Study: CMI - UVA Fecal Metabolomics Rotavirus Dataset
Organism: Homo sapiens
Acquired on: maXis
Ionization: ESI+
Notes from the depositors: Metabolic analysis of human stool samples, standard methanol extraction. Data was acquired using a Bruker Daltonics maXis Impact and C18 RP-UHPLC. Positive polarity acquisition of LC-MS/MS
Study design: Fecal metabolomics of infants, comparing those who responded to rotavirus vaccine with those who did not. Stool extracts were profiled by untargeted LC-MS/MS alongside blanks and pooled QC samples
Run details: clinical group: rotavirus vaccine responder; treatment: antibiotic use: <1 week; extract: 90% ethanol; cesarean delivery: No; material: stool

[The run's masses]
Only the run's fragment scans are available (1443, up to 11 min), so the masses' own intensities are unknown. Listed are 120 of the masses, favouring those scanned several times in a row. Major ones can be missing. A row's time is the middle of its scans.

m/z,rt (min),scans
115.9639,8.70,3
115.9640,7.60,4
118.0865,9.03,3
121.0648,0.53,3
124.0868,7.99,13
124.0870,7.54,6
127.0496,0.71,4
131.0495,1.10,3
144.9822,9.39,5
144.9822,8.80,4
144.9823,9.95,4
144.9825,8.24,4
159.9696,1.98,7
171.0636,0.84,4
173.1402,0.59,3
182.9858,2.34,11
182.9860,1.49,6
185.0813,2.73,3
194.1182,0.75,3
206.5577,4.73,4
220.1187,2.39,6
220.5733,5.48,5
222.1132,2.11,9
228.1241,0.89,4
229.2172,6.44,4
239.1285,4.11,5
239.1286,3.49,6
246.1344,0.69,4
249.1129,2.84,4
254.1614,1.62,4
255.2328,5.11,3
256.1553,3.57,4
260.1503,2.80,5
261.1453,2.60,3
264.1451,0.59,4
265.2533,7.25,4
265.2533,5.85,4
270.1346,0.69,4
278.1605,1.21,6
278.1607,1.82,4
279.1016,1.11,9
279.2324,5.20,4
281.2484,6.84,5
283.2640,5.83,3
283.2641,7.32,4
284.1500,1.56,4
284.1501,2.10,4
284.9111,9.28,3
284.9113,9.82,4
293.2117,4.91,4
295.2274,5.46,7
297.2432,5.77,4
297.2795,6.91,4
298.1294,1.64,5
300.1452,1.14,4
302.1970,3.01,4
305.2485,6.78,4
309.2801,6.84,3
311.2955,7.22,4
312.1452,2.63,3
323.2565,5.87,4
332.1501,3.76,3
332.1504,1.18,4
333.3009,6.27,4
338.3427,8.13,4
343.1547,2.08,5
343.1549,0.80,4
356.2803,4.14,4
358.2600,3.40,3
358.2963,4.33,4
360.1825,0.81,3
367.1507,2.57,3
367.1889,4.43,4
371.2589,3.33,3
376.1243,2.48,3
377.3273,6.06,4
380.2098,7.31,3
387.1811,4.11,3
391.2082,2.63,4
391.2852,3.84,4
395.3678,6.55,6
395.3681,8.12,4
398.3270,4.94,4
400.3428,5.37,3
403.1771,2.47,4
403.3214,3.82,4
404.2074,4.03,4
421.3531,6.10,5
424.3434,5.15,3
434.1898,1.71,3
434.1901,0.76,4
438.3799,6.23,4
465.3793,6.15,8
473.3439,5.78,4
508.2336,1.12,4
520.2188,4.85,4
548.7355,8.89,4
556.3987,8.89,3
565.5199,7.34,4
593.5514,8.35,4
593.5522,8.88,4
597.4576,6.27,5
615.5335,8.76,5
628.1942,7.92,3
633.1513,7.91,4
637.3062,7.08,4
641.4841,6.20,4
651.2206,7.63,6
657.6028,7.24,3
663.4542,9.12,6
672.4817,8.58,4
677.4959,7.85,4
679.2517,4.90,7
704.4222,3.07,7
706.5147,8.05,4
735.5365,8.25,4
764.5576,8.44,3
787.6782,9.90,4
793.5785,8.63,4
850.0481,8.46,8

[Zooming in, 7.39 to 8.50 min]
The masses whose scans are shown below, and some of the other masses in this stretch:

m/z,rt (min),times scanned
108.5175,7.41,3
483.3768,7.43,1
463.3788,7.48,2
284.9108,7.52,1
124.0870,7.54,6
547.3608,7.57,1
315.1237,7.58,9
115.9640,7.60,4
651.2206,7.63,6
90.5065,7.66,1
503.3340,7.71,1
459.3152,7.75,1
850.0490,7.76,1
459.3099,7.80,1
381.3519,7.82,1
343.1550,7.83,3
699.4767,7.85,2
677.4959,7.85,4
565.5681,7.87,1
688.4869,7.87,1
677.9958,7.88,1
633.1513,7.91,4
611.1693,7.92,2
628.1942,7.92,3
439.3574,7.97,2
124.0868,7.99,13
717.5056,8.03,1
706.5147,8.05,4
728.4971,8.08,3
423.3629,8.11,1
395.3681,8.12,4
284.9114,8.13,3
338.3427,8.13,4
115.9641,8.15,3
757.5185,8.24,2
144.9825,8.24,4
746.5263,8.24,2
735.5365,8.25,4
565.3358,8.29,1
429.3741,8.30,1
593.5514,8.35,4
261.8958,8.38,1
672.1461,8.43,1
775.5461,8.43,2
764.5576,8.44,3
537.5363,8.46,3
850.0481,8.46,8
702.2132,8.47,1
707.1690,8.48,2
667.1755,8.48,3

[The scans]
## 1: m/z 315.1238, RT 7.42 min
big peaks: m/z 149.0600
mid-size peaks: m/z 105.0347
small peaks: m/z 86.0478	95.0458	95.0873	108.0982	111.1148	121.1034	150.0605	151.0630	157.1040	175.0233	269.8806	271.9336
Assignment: C18H19O5+; most likely C18H18O5 as [M+H]+. No structure assigned. A better scan would help confirm this.
Fragment ions:
149.0600 C9H9O2+
Candidates for C18H18O5 [M+H]+, with the chance of each:
Diethylene glycol dibenzoate, O=C(OCCOCCOC(=O)c1ccccc1)c1ccccc1: 0.39
other: 0.61

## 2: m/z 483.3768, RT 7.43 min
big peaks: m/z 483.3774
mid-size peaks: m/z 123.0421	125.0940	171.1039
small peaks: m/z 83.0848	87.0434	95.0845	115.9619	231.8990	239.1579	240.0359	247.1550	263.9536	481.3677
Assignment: Not annotated.

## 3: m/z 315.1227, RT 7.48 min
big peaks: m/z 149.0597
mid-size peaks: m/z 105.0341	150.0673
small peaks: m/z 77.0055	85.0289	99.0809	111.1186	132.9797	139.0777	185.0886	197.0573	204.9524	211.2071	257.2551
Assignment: C18H19O5+; most likely C18H18O5 as [M+H]+. No structure assigned. A better scan would help confirm this.
Fragment ions:
150.0673 C9H10O2+•
149.0597 C9H9O2+
105.0341 C7H5O+
99.0809 C6H11O+
85.0289 C4H5O2+
Candidates for C18H18O5 [M+H]+, with the chance of each:
Diethylene glycol dibenzoate, O=C(OCCOCCOC(=O)c1ccccc1)c1ccccc1: 0.40
other: 0.60

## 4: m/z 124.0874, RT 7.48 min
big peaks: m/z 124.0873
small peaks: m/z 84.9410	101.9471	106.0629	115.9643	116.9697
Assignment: Tentative composition C6H10N3+.

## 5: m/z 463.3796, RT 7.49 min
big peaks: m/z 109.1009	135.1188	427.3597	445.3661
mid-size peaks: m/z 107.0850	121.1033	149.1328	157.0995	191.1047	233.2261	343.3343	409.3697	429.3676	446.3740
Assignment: Composition C29H51O4+; not identified further.

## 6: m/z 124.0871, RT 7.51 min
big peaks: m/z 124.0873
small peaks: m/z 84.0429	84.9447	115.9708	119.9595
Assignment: Tentative composition C6H10N3+.

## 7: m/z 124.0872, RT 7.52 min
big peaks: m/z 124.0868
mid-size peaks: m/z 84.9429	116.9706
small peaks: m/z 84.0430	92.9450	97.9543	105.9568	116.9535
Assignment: Tentative composition C6H10N3+.

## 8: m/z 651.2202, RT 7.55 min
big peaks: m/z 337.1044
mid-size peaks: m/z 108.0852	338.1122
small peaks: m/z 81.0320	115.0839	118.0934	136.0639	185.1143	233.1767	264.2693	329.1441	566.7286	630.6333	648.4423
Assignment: Tentative composition C36H36NaO10+. A better scan would help confirm this.
Fragment ions:
338.1122 C18H19NaO5+•
337.1044 C18H18NaO5+
329.1441 C12H25O10+
185.1143 C8H18NaO3+
81.0320 C3H6NaO+

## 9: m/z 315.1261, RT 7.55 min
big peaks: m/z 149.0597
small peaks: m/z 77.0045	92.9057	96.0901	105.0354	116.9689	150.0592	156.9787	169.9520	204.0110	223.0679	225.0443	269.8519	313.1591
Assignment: Tentative formulas, best first: C17H20N2O2P+ 0.22.

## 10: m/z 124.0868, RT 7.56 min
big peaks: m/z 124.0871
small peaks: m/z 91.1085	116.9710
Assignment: Composition C6H10N3+; not identified further. A better scan would help confirm this.

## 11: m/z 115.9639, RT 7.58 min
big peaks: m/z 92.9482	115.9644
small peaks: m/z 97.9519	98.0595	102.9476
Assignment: Reads as inorganic or metal-containing ion.

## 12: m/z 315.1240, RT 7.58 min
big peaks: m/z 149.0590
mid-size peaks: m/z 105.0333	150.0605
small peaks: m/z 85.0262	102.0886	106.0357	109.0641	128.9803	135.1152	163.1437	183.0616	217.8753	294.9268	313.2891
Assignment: Tentative composition C18H19O5+.
Fragment ions:
149.0590 C9H9O2+
109.0641 C7H9O+
105.0333 C7H5O+
Candidates for C18H18O5 [M+H]+, with the chance of each:
Diethylene glycol dibenzoate, O=C(OCCOCCOC(=O)c1ccccc1)c1ccccc1: 0.44
other: 0.56

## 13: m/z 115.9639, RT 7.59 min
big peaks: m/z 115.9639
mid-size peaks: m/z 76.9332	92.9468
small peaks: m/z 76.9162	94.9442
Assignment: Reads as inorganic or metal-containing ion.

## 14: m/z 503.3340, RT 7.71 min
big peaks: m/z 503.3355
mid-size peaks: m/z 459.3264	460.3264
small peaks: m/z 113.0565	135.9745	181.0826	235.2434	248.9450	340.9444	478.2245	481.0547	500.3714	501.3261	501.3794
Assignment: Neutral losses: HNCO to 460.3264.

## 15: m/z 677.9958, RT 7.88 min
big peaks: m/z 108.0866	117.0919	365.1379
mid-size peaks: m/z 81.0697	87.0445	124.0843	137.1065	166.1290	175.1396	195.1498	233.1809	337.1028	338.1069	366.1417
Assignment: Fragments with one fitting formula: 87.0445 C4H7O2+, 81.0697 C6H9+.

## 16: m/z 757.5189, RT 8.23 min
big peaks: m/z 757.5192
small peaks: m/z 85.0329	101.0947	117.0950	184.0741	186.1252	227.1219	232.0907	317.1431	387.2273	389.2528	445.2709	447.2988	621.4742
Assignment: No annotation.

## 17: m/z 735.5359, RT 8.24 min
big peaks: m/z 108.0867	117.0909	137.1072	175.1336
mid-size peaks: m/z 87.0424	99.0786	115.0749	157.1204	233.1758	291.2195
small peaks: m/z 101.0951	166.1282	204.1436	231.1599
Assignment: Fragments with one fitting formula: 137.1072 C8H13N2+, 117.0909 C6H13O2+.

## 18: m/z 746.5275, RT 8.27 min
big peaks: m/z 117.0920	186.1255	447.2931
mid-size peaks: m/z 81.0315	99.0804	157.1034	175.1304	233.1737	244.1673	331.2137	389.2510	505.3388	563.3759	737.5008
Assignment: Fragments with one fitting formula: 99.0804 C6H11O+.

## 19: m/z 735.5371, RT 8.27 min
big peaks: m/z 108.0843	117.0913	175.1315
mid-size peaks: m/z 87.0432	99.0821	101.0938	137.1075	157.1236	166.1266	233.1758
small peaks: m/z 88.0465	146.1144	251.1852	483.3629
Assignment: Fragments with one fitting formula: 137.1075 C8H13N2+, 117.0913 C6H13O2+.

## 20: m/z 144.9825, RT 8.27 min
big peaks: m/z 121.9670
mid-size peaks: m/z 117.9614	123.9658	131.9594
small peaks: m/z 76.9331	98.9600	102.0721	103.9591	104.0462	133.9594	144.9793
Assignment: Reads as inorganic or metal-containing ion. A better scan would help confirm this.

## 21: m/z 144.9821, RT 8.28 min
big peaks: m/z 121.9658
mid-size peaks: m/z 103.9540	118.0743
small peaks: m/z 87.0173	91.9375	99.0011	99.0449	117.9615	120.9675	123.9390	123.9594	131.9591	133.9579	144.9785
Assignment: Likely iron adduct ion: FeC3H7NO2+. A better scan would help confirm this.

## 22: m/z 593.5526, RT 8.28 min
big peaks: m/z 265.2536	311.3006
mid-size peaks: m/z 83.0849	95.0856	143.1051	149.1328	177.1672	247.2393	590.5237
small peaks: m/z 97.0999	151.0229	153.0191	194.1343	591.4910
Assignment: Tentative composition C38H73O4+. Much of the strong signal is not assigned to this ion.

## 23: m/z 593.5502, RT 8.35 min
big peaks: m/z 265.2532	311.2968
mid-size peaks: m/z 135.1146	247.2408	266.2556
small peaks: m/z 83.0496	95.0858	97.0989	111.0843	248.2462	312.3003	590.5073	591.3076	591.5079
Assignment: Tentative composition C38H73O4+.

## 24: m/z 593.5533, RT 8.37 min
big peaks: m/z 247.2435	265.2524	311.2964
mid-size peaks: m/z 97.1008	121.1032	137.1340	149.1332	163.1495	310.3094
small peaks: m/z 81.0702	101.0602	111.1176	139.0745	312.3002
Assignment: Tentative composition C38H73O4+. A better scan would help confirm this.

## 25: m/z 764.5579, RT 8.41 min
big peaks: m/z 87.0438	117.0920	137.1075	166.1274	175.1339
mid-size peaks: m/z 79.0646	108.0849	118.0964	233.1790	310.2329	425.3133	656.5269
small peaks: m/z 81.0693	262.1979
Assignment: Fragments with one fitting formula: 137.1075 C8H13N2+, 87.0438 C4H7O2+.

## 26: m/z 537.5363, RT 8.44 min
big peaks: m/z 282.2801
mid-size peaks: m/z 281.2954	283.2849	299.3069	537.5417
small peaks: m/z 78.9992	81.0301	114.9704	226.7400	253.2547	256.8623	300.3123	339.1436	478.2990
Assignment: Tentatively N-[2-(hexadecanoylamino)ethyl]hexadecanamide, CCCCCCCCCCCCCCCC(=O)NCCNC(=O)CCCCCCCCCCCCCCC or a related isomer (C34H68N2O2, [M+H]+). A better scan would help confirm this.
Fragment ions:
537.5417 C34H69N2O2+ (precursor)
299.3069 C18H39N2O+
282.2801 C18H36NO+
281.2954 C18H37N2+

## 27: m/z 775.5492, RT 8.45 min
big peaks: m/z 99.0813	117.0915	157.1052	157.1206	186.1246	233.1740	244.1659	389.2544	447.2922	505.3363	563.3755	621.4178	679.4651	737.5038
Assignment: Fragments with one fitting formula: 117.0915 C6H13O2+.

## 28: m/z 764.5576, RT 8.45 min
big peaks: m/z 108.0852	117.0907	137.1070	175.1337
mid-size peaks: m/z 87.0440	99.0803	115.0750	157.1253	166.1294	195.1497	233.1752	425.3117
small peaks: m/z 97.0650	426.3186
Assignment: Fragments with one fitting formula: 137.1070 C8H13N2+, 99.0803 C6H11O+, 97.0650 C6H9O+, 87.0440 C4H7O2+.

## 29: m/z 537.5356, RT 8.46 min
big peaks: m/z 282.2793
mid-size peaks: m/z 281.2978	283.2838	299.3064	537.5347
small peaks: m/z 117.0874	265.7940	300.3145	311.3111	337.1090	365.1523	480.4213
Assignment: Tentatively N-[2-(hexadecanoylamino)ethyl]hexadecanamide, CCCCCCCCCCCCCCCC(=O)NCCNC(=O)CCCCCCCCCCCCCCC or a related isomer (C34H68N2O2, [M+H]+). A better scan would help confirm this.
Fragment ions:
537.5347 C34H69N2O2+ (precursor)
299.3064 C18H39N2O+
282.2793 C18H36NO+

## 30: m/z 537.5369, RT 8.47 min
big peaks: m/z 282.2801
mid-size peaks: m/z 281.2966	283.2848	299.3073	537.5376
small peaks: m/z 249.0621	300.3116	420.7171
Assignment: Tentatively N-[2-(hexadecanoylamino)ethyl]hexadecanamide, CCCCCCCCCCCCCCCC(=O)NCCNC(=O)CCCCCCCCCCCCCCC or a related isomer (C34H68N2O2, [M+H]+). A better scan would help confirm this.
Fragment ions:
537.5376 C34H69N2O2+ (precursor)
282.2801 C18H36NO+

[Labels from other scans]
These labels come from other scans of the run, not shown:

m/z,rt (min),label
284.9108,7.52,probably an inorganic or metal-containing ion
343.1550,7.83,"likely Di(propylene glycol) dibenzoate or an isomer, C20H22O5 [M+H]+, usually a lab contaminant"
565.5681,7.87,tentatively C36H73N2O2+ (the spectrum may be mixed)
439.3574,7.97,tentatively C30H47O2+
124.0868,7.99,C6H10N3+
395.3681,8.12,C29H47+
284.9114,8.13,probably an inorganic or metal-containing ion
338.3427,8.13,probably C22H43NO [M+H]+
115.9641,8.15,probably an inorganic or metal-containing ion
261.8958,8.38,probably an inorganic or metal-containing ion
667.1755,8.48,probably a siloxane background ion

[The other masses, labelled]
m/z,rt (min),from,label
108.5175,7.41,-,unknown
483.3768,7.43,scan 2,unknown
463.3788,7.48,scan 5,probably C29H51O4+
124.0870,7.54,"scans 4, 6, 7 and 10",tentatively C6H10N3+
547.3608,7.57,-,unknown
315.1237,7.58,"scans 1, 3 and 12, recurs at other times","probably C18H18O5 [M+H]+ (perhaps background, or a peak's tail)"
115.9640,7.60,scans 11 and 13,probably an inorganic or metal-containing ion
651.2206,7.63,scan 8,tentatively C36H36NaO10+
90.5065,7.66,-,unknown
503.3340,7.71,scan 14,unknown
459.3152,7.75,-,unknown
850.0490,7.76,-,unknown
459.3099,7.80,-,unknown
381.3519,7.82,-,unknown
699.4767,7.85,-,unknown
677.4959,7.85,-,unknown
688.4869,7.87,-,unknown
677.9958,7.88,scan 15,unknown
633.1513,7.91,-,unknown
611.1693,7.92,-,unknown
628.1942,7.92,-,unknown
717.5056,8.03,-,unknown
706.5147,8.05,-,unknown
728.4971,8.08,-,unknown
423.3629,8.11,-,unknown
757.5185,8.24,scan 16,unknown
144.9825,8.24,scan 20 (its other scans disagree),probably an inorganic or metal-containing ion
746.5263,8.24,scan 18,unknown
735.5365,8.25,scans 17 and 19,unknown
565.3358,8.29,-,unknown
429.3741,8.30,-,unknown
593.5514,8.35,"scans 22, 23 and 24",tentatively C38H73O4+ (the spectrum may be mixed)
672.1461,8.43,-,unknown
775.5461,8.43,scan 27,unknown
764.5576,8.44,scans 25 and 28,unknown
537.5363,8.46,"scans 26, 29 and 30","tentatively N-[2-(hexadecanoylamino)ethyl]hexadecanamide or an isomer, C34H68N2O2 [M+H]+, usually a lab contaminant"
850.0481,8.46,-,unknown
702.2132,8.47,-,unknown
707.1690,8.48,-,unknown